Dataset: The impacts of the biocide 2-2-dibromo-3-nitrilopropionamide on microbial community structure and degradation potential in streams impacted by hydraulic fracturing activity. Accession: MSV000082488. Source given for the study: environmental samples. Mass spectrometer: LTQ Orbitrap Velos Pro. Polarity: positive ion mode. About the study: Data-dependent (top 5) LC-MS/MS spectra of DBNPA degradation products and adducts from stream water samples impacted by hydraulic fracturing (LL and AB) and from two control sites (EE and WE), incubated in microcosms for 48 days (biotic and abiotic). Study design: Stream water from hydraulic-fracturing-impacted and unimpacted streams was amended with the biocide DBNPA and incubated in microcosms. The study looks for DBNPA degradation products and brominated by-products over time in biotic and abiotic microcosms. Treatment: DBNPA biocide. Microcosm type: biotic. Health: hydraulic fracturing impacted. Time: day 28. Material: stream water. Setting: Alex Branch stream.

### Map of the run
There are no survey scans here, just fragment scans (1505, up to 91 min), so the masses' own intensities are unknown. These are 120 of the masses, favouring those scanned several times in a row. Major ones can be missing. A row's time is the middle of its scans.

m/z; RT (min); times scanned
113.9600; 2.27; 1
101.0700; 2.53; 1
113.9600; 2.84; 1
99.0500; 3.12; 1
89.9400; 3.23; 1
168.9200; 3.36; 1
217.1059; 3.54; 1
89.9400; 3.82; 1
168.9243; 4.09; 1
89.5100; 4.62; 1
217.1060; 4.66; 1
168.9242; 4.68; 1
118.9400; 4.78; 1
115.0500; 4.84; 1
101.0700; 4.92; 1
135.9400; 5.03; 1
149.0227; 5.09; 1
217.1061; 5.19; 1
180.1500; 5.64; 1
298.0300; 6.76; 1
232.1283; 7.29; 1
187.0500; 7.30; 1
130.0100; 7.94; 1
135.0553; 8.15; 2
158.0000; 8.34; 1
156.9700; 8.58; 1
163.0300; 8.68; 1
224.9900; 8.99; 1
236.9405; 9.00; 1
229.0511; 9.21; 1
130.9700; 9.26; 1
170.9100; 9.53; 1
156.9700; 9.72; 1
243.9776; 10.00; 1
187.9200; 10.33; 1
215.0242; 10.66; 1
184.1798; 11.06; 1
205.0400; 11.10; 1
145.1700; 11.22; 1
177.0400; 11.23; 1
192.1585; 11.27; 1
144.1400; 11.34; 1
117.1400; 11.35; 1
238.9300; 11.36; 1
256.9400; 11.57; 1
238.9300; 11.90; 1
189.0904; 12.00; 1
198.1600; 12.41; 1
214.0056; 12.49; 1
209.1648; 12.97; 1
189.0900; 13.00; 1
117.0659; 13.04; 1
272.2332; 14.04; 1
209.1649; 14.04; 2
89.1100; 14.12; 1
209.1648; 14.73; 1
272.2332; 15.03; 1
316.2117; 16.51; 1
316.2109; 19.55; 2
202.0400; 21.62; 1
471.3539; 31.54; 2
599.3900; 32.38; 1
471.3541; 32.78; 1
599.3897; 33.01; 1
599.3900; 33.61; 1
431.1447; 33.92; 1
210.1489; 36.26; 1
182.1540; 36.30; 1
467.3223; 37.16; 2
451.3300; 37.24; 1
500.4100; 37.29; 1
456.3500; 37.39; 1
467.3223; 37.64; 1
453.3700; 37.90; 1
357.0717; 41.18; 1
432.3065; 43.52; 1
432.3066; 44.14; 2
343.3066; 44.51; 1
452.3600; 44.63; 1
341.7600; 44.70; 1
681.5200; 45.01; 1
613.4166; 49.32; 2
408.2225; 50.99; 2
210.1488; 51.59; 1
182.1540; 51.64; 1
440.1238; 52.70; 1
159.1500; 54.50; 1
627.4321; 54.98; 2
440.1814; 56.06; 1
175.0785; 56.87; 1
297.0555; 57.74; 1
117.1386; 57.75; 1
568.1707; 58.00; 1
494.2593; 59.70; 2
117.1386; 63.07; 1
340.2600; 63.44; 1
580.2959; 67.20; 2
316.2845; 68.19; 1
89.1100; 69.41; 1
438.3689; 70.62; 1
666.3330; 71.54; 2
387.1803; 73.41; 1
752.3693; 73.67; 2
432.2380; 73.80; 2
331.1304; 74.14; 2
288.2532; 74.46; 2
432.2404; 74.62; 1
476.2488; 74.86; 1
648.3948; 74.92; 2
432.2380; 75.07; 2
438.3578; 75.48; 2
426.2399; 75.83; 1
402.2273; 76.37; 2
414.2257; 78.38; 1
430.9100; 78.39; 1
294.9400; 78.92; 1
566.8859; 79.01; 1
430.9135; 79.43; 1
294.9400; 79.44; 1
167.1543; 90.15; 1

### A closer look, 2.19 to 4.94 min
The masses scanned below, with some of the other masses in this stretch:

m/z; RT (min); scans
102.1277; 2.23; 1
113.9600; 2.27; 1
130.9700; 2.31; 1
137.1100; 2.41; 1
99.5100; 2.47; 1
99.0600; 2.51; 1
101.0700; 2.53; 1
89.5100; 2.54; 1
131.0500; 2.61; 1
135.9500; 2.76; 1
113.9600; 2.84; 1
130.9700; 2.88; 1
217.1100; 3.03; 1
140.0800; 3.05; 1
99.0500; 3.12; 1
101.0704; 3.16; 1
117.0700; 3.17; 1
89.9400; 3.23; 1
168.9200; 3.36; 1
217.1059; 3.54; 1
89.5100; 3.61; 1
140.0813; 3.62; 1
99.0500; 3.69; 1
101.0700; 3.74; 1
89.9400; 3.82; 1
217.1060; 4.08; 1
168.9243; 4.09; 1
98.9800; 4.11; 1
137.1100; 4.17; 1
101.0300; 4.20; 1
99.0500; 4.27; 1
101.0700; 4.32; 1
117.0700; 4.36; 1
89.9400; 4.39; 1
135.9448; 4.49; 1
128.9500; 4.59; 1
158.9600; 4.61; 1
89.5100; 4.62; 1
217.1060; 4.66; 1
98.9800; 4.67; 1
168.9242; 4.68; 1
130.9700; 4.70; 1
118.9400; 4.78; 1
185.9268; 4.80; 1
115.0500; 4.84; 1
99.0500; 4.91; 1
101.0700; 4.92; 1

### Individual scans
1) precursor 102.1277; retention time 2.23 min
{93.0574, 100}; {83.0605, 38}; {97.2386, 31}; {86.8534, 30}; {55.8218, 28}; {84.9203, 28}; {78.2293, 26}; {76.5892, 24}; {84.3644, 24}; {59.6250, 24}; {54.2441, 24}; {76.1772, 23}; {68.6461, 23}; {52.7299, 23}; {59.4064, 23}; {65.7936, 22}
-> The ion is C6H16N+.

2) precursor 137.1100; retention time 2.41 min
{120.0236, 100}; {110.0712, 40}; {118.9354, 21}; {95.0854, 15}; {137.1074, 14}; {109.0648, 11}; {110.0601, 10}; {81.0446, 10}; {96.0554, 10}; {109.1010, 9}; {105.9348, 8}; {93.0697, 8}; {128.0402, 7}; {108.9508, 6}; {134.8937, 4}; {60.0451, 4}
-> No annotation.

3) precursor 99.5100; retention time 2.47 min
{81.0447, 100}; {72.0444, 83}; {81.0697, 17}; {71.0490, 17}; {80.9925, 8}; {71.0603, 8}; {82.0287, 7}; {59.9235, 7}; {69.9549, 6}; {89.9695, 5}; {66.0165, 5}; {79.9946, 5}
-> Unassigned.

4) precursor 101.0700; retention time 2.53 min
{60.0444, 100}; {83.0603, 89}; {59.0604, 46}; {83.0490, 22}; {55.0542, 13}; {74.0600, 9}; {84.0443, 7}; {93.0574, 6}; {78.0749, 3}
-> Best ion formula, uncertain: C4H9N2O+. Confidence 0.87.
Fragment ions:
84.0443 C4H6NO+
83.0603 C4H7N2+
74.0600 C3H8NO+
60.0444 C2H6NO+
59.0604 C2H7N2+

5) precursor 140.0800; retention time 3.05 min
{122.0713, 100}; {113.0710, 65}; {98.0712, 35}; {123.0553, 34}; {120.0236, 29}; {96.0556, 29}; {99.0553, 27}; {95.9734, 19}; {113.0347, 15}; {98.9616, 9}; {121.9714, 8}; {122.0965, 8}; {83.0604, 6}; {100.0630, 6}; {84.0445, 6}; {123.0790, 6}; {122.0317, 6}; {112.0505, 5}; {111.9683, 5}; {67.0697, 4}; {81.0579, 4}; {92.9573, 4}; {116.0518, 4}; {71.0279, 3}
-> By mass alone: 113.0710 C5H9N2O+, 99.0553 C4H7N2O+, 84.0445 C4H6NO+, 83.0604 C4H7N2+.

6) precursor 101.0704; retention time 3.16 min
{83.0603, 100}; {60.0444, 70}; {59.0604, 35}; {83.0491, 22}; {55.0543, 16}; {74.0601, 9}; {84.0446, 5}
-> Best ion formula, uncertain: C4H9N2O+. Confidence 0.87.
Fragment ions:
84.0446 C4H6NO+
83.0603 C4H7N2+
74.0601 C3H8NO+
60.0444 C2H6NO+
59.0604 C2H7N2+

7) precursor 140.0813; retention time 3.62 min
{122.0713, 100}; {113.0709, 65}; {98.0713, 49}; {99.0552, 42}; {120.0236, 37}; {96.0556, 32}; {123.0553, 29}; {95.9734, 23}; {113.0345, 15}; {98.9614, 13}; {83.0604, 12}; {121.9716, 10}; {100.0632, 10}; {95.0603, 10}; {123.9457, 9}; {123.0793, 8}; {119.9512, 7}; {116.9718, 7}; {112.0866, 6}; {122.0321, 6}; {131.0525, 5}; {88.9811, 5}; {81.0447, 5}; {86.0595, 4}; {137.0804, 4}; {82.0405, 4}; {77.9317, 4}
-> The ion is C6H10N3O+. Confidence 0.94.
Fragment ions:
123.0553 C6H7N2O+
122.0713 C6H8N3+
113.0709 C5H9N2O+
112.0866 C5H10N3+
99.0552 C4H7N2O+
98.0713 C4H8N3+
96.0556 C4H6N3+
95.0603 C5H7N2+
86.0595 C4H8NO+
83.0604 C4H7N2+
82.0405 C3H4N3+
81.0447 C4H5N2+

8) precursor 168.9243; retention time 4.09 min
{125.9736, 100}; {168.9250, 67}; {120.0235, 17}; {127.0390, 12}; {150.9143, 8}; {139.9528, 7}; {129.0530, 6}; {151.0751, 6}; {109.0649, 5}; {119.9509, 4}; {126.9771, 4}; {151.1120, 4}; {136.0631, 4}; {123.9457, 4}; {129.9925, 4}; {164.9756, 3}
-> Probably not a sample metabolite as such: iron adduct ion, FeCH5O4S+. This scan alone may not settle the call. Confidence 0.68.

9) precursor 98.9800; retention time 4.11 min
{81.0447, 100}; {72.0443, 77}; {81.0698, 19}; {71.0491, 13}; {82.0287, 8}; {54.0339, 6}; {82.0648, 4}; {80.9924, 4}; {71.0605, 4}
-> Unassigned.

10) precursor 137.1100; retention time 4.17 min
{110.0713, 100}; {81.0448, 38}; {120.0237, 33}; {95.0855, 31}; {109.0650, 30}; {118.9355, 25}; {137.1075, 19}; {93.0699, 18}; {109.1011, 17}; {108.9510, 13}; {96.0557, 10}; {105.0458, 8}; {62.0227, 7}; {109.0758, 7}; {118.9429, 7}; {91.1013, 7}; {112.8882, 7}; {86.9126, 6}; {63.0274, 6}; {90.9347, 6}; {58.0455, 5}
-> Ion C8H13N2+, likely [M+H]+ of C8H12N2; structure open. Some main peaks are unassigned, so the spectrum may be mixed.

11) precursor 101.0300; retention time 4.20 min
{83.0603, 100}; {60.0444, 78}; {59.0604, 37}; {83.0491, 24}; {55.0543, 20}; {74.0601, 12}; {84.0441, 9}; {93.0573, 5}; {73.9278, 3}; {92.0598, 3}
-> By mass alone: 55.0543 C4H7+.

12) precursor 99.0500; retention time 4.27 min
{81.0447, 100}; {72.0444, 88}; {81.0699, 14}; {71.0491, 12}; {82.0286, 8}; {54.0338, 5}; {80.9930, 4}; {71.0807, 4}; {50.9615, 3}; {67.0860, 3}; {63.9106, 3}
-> No annotation.

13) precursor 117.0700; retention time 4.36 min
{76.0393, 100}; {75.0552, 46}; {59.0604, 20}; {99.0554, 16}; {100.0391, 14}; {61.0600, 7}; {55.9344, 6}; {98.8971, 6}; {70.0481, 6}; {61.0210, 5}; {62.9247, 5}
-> Unassigned.

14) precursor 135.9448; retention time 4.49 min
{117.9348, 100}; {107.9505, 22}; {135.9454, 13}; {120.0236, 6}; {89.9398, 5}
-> Reads as inorganic or metal-containing ion. Confidence 0.80.

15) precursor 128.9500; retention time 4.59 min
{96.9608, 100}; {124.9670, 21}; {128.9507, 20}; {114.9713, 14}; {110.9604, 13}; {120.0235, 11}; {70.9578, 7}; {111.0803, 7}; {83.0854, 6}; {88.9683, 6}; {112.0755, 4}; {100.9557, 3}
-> Reads as inorganic or metal-containing ion. Confidence 0.80.

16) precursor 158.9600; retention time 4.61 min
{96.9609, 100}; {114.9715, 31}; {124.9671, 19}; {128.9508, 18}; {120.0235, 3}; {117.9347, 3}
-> Reads as inorganic or metal-containing ion. Confidence 0.80.

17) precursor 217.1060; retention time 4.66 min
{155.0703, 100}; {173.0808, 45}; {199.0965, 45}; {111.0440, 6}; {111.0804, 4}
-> Best ion formula, uncertain: C10H17O5+. The call may need more than this one scan. Confidence 0.71.
Possible structures (probability):
bis(2-hydroxyethyl) hexanedioate, O=C(CCCCC(=O)OCCO)OCCO as [M+H-H2O]+ (0.09)
Lactone G (AA-DEG), O=C1CCCCC(=O)OCCOCCO1 as [M+H]+ (0.09)
6-[2-(2-hydroxyethoxy)ethoxy]-6-oxohexanoic acid, O=C(O)CCCCC(=O)OCCOCCO as [M+H-H2O]+ (0.06)
other (0.76)
Fragment ions:
199.0965 C10H15O4+
173.0808 C8H13O4+
155.0703 C8H11O3+
111.0804 C7H11O+
111.0440 C6H7O2+

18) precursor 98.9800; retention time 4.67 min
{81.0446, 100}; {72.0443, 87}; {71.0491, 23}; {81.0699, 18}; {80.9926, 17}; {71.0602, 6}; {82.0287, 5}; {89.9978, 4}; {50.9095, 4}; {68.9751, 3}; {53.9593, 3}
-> No confident match or formula.

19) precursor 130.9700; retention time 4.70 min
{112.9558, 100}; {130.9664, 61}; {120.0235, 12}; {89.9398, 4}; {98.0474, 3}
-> Reads as inorganic or metal-containing ion. Confidence 0.80.

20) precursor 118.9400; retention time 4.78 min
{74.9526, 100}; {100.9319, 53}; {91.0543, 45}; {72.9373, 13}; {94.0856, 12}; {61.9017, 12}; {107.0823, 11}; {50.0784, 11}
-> Reads as inorganic or metal-containing ion. Confidence 0.80.

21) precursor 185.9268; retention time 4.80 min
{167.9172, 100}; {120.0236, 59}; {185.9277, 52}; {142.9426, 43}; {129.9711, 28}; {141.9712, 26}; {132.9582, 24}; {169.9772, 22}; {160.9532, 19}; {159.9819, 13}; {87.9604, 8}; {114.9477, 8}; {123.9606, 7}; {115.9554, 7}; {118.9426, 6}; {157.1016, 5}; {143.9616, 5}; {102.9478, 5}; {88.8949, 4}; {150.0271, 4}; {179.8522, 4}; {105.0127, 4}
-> Reads as inorganic or metal-containing ion. Confidence 0.80.

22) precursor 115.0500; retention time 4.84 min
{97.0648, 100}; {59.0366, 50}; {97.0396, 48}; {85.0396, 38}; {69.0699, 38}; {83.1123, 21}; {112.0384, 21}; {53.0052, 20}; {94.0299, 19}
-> Losses from the precursor: H2O to 97.0396, CH2O to 85.0396. By mass alone: 97.0396 C4H5N2O+, 85.0396 C3H5N2O+.

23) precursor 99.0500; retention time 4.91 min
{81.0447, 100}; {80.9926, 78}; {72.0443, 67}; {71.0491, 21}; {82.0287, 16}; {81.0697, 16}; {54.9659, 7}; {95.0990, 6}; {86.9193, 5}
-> No annotation.

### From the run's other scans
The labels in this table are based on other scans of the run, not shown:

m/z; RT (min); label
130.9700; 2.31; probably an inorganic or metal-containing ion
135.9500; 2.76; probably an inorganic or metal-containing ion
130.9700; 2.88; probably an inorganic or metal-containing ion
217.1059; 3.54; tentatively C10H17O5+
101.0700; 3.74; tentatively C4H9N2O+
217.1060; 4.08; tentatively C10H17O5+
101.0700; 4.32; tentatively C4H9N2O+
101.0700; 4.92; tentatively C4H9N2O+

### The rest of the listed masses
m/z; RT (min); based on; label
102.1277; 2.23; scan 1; probably C6H16N+
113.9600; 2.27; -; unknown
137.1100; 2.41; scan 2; unknown
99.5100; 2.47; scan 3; unknown
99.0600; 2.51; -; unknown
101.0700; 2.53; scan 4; tentatively C4H9N2O+
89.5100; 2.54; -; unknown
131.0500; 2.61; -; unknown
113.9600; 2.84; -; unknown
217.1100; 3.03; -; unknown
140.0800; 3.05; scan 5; unknown
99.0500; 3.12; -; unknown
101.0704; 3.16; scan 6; tentatively C4H9N2O+
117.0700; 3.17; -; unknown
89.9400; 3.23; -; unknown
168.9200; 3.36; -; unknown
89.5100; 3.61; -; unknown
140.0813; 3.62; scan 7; C6H10N3O+
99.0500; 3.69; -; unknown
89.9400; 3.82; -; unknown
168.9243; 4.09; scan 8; probably an iron adduct ion
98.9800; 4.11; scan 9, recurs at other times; unknown (perhaps background, or a peak's tail)
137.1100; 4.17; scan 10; probably C8H12N2 [M+H]+ (the spectrum may be mixed)
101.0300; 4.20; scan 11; unknown
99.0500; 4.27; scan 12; unknown
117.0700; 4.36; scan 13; unknown
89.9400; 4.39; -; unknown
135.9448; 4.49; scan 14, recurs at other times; probably an inorganic or metal-containing ion (perhaps background, or a peak's tail)
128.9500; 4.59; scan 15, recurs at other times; probably an inorganic or metal-containing ion (perhaps background, or a peak's tail)
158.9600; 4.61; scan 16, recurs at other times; probably an inorganic or metal-containing ion (perhaps background, or a peak's tail)
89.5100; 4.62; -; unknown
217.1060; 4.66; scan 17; tentatively C10H17O5+
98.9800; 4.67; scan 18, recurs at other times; unknown (perhaps background, or a peak's tail)
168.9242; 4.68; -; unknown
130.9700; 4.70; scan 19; probably an inorganic or metal-containing ion
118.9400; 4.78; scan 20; probably an inorganic or metal-containing ion
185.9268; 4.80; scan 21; probably an inorganic or metal-containing ion
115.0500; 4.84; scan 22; unknown
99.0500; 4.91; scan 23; unknown